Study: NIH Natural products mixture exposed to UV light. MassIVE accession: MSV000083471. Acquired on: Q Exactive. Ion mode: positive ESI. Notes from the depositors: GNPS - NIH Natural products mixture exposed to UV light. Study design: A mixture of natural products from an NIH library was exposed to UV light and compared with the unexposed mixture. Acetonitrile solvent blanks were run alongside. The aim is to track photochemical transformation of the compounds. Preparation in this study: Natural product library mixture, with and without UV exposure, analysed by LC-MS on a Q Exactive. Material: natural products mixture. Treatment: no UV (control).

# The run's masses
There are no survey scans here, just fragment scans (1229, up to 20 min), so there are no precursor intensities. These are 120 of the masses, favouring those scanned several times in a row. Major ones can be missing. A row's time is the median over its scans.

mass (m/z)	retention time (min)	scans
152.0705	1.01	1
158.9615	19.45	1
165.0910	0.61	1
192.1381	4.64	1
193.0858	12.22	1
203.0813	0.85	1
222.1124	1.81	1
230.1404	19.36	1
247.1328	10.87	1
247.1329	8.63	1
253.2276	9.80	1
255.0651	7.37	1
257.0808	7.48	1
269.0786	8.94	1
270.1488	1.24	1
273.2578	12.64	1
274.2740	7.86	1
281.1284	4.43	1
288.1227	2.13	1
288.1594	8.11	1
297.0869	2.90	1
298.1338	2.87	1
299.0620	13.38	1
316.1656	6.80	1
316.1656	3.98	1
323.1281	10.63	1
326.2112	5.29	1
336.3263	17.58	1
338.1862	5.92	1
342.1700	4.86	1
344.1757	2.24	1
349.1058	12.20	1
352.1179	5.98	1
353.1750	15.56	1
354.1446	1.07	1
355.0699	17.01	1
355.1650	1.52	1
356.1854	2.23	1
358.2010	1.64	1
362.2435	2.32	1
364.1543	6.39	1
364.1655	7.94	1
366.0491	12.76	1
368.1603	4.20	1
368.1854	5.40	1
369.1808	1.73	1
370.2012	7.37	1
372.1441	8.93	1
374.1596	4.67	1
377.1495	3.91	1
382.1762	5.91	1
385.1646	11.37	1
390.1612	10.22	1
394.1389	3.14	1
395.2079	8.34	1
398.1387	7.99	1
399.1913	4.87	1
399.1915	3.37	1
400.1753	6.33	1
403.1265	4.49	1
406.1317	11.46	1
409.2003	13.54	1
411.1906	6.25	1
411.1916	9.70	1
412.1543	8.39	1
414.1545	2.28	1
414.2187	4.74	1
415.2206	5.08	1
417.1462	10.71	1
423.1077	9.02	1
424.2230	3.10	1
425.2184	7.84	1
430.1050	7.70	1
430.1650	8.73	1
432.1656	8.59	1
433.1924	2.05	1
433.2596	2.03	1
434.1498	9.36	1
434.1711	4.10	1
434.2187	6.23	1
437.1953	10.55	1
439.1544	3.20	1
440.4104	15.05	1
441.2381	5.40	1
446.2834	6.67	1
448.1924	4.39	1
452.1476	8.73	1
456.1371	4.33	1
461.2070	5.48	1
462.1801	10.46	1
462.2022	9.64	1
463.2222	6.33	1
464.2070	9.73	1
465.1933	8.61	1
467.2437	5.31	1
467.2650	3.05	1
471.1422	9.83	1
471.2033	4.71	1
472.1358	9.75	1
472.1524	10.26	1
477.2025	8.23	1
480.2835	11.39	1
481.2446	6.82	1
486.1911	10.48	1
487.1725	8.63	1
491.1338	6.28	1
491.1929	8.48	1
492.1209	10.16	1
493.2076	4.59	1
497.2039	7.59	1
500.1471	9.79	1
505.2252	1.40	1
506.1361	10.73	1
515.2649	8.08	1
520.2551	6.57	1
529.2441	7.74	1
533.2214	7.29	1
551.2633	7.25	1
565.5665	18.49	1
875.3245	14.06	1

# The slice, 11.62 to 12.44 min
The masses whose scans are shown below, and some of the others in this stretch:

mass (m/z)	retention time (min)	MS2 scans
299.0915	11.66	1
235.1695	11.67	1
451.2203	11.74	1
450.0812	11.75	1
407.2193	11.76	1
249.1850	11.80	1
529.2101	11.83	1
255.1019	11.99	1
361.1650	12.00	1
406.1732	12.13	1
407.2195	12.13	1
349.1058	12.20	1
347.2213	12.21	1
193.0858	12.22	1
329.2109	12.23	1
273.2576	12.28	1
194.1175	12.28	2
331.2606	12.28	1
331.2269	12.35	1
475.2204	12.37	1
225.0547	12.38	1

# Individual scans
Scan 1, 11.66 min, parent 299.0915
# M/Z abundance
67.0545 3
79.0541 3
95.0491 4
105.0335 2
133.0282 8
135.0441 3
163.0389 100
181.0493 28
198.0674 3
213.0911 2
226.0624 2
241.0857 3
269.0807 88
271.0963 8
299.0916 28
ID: Composition C17H15O5+; not identified further. Confidence 0.97.
Annotated peaks:
m/z 95.0491 C6H7O+
m/z 133.0282 C8H5O2+
m/z 163.0389 C9H7O3+
m/z 181.0493 C9H9O4+
m/z 269.0807 C16H13O4+ loss of CH2O
m/z 271.0963 C16H15O4+ loss of CO
m/z 299.0916 precursor

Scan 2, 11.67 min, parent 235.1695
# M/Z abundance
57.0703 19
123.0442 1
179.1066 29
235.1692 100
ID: Likely 3,5-Ditert-butyl-4-hydroxybenzaldehyde, CC(C)(C)c1cc(C=O)cc(C(C)(C)C)c1O (C15H22O2, [M+H]+). Confidence 0.88.
Candidates for C15H22O2 [M+H]+, with the chance of each:
3,5-Ditert-butyl-4-hydroxybenzaldehyde, CC(C)(C)c1cc(C=O)cc(C(C)(C)C)c1O, p=88%
3,5-Di-tert-butylsalicylaldehyde, CC(C)(C)c1cc(C=O)c(O)c(C(C)(C)C)c1, p=6%
other, p=6%
Annotated peaks:
m/z 57.0703 C4H9+ (*C(C)(C)C)
m/z 123.0442 C7H7O2+
m/z 179.1066 C11H15O2+ (*c1cc(C=O)cc(C(C)(C)C)c1O)
m/z 235.1692 precursor

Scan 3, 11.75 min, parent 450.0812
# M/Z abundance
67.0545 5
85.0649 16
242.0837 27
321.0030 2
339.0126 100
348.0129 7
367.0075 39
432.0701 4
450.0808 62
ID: Likely O=C(NCC1CCCO1)c1cc2c([nH]c3ccccc32)c(-c2cccc(Br)c2)n1 (C23H20BrN3O2, [M+H]+). Confidence 0.80. Class: Harmala alkaloids.
Candidates for C23H20BrN3O2 [M+H]+, with the chance of each:
O=C(NCC1CCCO1)c1cc2c([nH]c3ccccc32)c(-c2cccc(Br)c2)n1, p=80%
other, p=20%
Annotated peaks:
m/z 67.0545 C5H7+
m/z 85.0649 C5H9O+ (*CC1CCCO1)
m/z 242.0837 C17H10N2+•
m/z 339.0126 C17H12BrN2O+
m/z 348.0129 C18H11BrN3+
m/z 367.0075 C18H12BrN2O2+ loss of C5H9N
m/z 450.0808 precursor

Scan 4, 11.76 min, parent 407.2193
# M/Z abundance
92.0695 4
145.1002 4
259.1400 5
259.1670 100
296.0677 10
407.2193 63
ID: C24H32NaO4+; most likely C24H32O4 as [M+Na]+. No structure assigned. Confidence 0.82. Class: Prenol lipids.
Annotated peaks:
m/z 145.1002 C11H13+
m/z 259.1670 C15H24NaO2+
m/z 407.2193 precursor

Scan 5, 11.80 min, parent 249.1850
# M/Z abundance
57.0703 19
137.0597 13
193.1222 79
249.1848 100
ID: Likely 3',5'-Bis(tert-butyl)-4'-hydroxyacetophenone, CC(=O)c1cc(C(C)(C)C)c(O)c(C(C)(C)C)c1 (C16H24O2, [M+H]+). Confidence 0.76.
Candidates for C16H24O2 [M+H]+, with the chance of each:
3',5'-Bis(tert-butyl)-4'-hydroxyacetophenone, CC(=O)c1cc(C(C)(C)C)c(O)c(C(C)(C)C)c1, p=76%
1-(3,5-ditert-butyl-2-hydroxyphenyl)ethanone, CC(=O)c1cc(C(C)(C)C)cc(C(C)(C)C)c1O, p=3%
7-tert-butyl-2,2,8-trimethyl-3,4-dihydrochromen-6-ol, Cc1c2c(cc(O)c1C(C)(C)C)CCC(C)(C)O2, p=3%
other, p=18%
Annotated peaks:
m/z 57.0703 C4H9+ (*C(C)(C)C)
m/z 137.0597 C8H9O2+
m/z 193.1222 C12H17O2+ (*c1cc(C(C)=O)cc(C(C)(C)C)c1O)
m/z 249.1848 precursor

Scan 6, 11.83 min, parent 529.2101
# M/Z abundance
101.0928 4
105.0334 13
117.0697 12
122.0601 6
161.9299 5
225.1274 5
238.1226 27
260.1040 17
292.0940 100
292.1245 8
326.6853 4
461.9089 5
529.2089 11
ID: Level 2: Asperphenamate | C32H30N2O4 | [M+Na]+ | O=C(NC(COC(=O)C(Cc1ccccc1)NC(=O)c1ccccc1)Cc1ccccc1)c1ccccc1 No standard was run, so an isomer is possible. Class: Organic acids and derivatives / Carboxylic acids and derivatives.
Annotated peaks:
m/z 105.0334 C7H5O+ benzoyl
m/z 117.0697 C9H9+
m/z 122.0601 C7H8NO+ (*NC(=O)c1ccccc1)
m/z 238.1226 C16H16NO+ (*CC(Cc1ccccc1)NC(=O)c1ccccc1)
m/z 260.1040 C16H15NNaO+
m/z 292.0940 C16H15NNaO3+
m/z 529.2089 precursor

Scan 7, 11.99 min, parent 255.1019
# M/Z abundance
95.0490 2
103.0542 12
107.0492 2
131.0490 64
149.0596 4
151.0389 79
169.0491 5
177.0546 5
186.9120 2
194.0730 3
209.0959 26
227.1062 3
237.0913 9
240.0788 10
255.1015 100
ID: C16H15O3+; most likely C16H14O3 as [M+H]+. No structure assigned. Confidence 0.97. Class: Linear 1,3-diarylpropanoids.
Annotated peaks:
m/z 103.0542 C8H7+
m/z 131.0490 C9H7O+
m/z 149.0596 C9H9O2+
m/z 151.0389 C8H7O3+
m/z 177.0546 C10H9O3+ loss of C6H6
m/z 209.0959 C15H13O+ loss of CH2O2
m/z 227.1062 C15H15O2+ loss of CO
m/z 237.0913 C16H13O2+ loss of H2O
m/z 240.0788 C15H12O3+•
m/z 255.1015 precursor

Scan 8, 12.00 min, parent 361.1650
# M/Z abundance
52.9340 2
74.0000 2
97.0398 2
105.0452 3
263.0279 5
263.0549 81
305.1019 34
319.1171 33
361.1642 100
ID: Tentative composition C20H25O6+. Confidence 0.50.
Annotated peaks:
m/z 263.0549 C13H11O6+ loss of C7H14
m/z 305.1019 C16H17O6+ loss of C4H8
m/z 319.1171 C17H19O6+ loss of C3H6
m/z 361.1642 precursor

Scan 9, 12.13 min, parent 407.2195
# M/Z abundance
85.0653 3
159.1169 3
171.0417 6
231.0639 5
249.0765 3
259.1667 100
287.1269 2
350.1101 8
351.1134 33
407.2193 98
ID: Tentative composition C24H32NaO4+. Confidence 0.68. Class: Prenol lipids.
Candidates for C24H32O4 [M+Na]+, with the chance of each:
CC1=CCCC2(C)OC2C(O)C(C(C)C)C(OC(=O)C=Cc2ccccc2)C1, p=18%
other, p=82%
Annotated peaks:
m/z 171.0417 C9H8NaO2+
m/z 259.1667 C15H24NaO2+
m/z 407.2193 precursor

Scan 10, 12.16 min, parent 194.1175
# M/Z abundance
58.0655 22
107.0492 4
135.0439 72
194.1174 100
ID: [M]+ of C11H16NO2; a weak lead is (4-carboxyphenyl)methyl-trimethylazanium, C[N+](C)(C)Cc1ccc(C(=O)O)cc1 or something close to it. Confidence 0.52.
Candidates for C11H16NO2 [M]+, with the chance of each:
(4-carboxyphenyl)methyl-trimethylazanium, C[N+](C)(C)Cc1ccc(C(=O)O)cc1, p=35%
(3-carboxyphenyl)methyl-trimethylazanium, C[N+](C)(C)Cc1cccc(C(=O)O)c1, p=6%
other, p=59%
Annotated peaks:
m/z 58.0655 C3H8N+
m/z 107.0492 C7H7O+ loss of C4H9NO
m/z 135.0439 C8H7O2+ loss of C3H9N
m/z 194.1174 precursor

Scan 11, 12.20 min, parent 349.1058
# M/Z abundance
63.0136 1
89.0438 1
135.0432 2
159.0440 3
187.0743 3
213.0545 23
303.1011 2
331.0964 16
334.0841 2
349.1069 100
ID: Tentative composition C21H17O5+. Confidence 0.68.
Annotated peaks:
m/z 135.0432 C8H7O2+
m/z 159.0440 C10H7O2+
m/z 187.0743 C12H11O2+
m/z 213.0545 C13H9O3+
m/z 303.1011 C20H15O3+ loss of CH2O2
m/z 331.0964 C21H15O4+ loss of H2O
m/z 349.1069 precursor

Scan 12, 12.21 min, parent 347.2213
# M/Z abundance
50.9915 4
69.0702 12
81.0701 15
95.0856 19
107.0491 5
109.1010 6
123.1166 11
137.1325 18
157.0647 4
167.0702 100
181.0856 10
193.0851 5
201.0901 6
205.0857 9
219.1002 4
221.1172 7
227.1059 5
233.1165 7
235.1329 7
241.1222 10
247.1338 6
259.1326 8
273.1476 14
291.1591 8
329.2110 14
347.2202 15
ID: [M+H]+ of C21H30O4; probably COc1cc(C=CCO)cc(OC)c1OCC=C(C)CCC=C(C)C or a near isomer. Confidence 0.83.
Candidates for C21H30O4 [M+H]+, with the chance of each:
COc1cc(C=CCO)cc(OC)c1OCC=C(C)CCC=C(C)C, p=49%
other, p=51%
Annotated peaks:
m/z 69.0702 C5H9+
m/z 81.0701 C6H9+
m/z 95.0856 C7H11+
m/z 107.0491 C7H7O+
m/z 109.1010 C8H13+
m/z 123.1166 C9H15+
m/z 137.1325 C10H17+
m/z 157.0647 C11H9O+
m/z 167.0702 C9H11O3+
m/z 181.0856 C10H13O3+
m/z 193.0851 C11H13O3+
m/z 201.0901 C13H13O2+
m/z 205.0857 C12H13O3+
m/z 221.1172 C13H17O3+
m/z 233.1165 C14H17O3+
m/z 235.1329 C14H19O3+
m/z 259.1326 C16H19O3+ loss of C5H12O
m/z 273.1476 C17H21O3+ loss of C4H10O
m/z 291.1591 C17H23O4+ loss of C4H8
m/z 329.2110 C21H29O3+ loss of H2O
m/z 347.2202 precursor

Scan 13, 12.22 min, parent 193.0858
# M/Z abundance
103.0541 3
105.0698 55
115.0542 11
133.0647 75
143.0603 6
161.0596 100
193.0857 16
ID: Composition C11H13O3+; not identified further. Confidence 1.00. Class: Phenols.
Annotated peaks:
m/z 105.0698 C8H9+ loss of C3H4O3
m/z 115.0542 C9H7+ loss of C2H6O3
m/z 133.0647 C9H9O+ loss of C2H4O2
m/z 161.0596 C10H9O2+ loss of CH4O
m/z 193.0857 precursor

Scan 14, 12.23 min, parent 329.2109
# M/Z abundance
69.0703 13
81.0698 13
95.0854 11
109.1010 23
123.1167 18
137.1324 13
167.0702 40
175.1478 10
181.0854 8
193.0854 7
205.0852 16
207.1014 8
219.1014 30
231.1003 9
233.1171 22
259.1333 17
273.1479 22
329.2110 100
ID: Elutes with scan 12, and together they fit one molecule, C21H30O4, as [M+H]+ there and [M+H-H2O]+ here. So this ion is probably C21H29O3+.
Annotated peaks:
m/z 69.0703 C5H9+
m/z 81.0698 C6H9+
m/z 95.0854 C7H11+
m/z 109.1010 C8H13+
m/z 123.1167 C9H15+
m/z 137.1324 C10H17+
m/z 167.0702 C9H11O3+
m/z 175.1478 C13H19+
m/z 181.0854 C10H13O3+
m/z 193.0854 C11H13O3+
m/z 205.0852 C12H13O3+
m/z 207.1014 C12H15O3+
m/z 219.1014 C13H15O3+
m/z 233.1171 C14H17O3+ loss of C7H12
m/z 259.1333 C16H19O3+ loss of C5H10
m/z 273.1479 C17H21O3+ loss of C4H8
m/z 329.2110 precursor

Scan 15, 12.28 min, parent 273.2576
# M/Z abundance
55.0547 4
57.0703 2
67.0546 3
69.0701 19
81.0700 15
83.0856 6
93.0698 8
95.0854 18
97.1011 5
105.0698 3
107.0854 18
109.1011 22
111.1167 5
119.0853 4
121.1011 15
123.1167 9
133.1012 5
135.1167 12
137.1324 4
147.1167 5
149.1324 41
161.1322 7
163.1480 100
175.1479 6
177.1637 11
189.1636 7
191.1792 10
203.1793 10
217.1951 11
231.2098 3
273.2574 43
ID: Composition C20H33+; not identified further. Confidence 1.00.
Annotated peaks:
m/z 55.0547 C4H7+
m/z 69.0701 C5H9+
m/z 81.0700 C6H9+
m/z 83.0856 C6H11+
m/z 93.0698 C7H9+
m/z 95.0854 C7H11+
m/z 97.1011 C7H13+
m/z 107.0854 C8H11+
m/z 109.1011 C8H13+
m/z 111.1167 C8H15+
m/z 119.0853 C9H11+
m/z 121.1011 C9H13+
m/z 123.1167 C9H15+
m/z 133.1012 C10H13+
m/z 135.1167 C10H15+
m/z 137.1324 C10H17+
m/z 147.1167 C11H15+
m/z 149.1324 C11H17+
m/z 161.1322 C12H17+
m/z 163.1480 C12H19+
m/z 175.1479 C13H19+ loss of C7H14
m/z 177.1637 C13H21+ loss of C7H12
m/z 189.1636 C14H21+ loss of C6H12
m/z 191.1792 C14H23+ loss of C6H10
m/z 203.1793 C15H23+ loss of C5H10
m/z 217.1951 C16H25+ loss of C4H8
m/z 273.2574 precursor

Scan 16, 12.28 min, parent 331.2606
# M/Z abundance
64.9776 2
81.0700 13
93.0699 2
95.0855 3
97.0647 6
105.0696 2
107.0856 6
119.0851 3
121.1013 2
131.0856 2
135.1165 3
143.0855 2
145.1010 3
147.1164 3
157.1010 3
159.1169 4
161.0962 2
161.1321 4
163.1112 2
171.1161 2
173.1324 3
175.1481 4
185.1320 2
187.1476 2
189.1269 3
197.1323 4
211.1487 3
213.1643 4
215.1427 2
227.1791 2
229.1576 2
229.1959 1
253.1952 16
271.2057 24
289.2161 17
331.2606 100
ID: Fragments with one fitting formula: 135.1165 C10H15+, 131.0856 C10H11+, 121.1013 C9H13+, 119.0851 C9H11+, 107.0856 C8H11+, 105.0696 C8H9+, 97.0647 C6H9O+, 95.0855 C7H11+, 93.0699 C7H9+, 81.0700 C6H9+.

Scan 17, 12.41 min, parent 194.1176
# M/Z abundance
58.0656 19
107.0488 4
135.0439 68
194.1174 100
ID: [M]+ of C11H16NO2; a weak lead is (4-carboxyphenyl)methyl-trimethylazanium, C[N+](C)(C)Cc1ccc(C(=O)O)cc1 or something close to it. Confidence 0.52.
Candidates for C11H16NO2 [M]+, with the chance of each:
(4-carboxyphenyl)methyl-trimethylazanium, C[N+](C)(C)Cc1ccc(C(=O)O)cc1, p=35%
(3-carboxyphenyl)methyl-trimethylazanium, C[N+](C)(C)Cc1cccc(C(=O)O)c1, p=6%
other, p=59%
Annotated peaks:
m/z 58.0656 C3H8N+
m/z 107.0488 C7H7O+ loss of C4H9NO
m/z 135.0439 C8H7O2+ loss of C3H9N
m/z 194.1174 precursor

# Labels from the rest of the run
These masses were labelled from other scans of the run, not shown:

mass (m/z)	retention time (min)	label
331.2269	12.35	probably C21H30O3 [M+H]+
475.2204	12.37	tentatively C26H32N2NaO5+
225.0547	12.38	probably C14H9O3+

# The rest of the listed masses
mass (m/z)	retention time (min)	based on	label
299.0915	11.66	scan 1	C17H15O5+
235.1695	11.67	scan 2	likely 3,5-Ditert-butyl-4-hydroxybenzaldehyde, C15H22O2 [M+H]+, usually a lab contaminant
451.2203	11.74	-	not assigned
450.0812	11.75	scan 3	likely O=C(NCC1CCCO1)c1cc2c([nH]c3ccccc32)c(-c2cccc(Br)c2)n1, C23H20BrN3O2 [M+H]+
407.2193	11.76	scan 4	probably C24H32O4 [M+Na]+
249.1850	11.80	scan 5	likely 3',5'-Bis(tert-butyl)-4'-hydroxyacetophenone, C16H24O2 [M+H]+, usually a lab contaminant
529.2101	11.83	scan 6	putatively Asperphenamate, C32H30N2O4 [M+Na]+
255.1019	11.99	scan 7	probably C16H14O3 [M+H]+
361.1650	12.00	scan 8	tentatively C20H25O6+
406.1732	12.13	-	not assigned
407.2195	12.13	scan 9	tentatively C24H32NaO4+
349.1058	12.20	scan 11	tentatively C21H17O5+
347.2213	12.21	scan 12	likely COc1cc(C=CCO)cc(OC)c1OCC=C(C)CCC=C(C)C or an isomer, C21H30O4 [M+H]+
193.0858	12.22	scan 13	C11H13O3+
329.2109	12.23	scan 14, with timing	probably [M+H-H2O]+ of the molecule that gives 347.2213 (likely COc1cc(C=CCO)cc(OC)c1OCC=C(C)CCC=C(C)C or an isomer)
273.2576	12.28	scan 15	C20H33+
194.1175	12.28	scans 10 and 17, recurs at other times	tentatively (4-carboxyphenyl)methyl-trimethylazanium or an isomer, C11H16NO2 [M]+, usually a lab contaminant (perhaps background, or a peak's tail)
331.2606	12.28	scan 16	not assigned

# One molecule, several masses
- At 12.21 min, 2 masses probably come from one molecule, likely COc1cc(C=CCO)cc(OC)c1OCC=C(C)CCC=C(C)C or an isomer (C21H30O4): 347.2213 [M+H]+ and 329.2109 [M+H-H2O]+.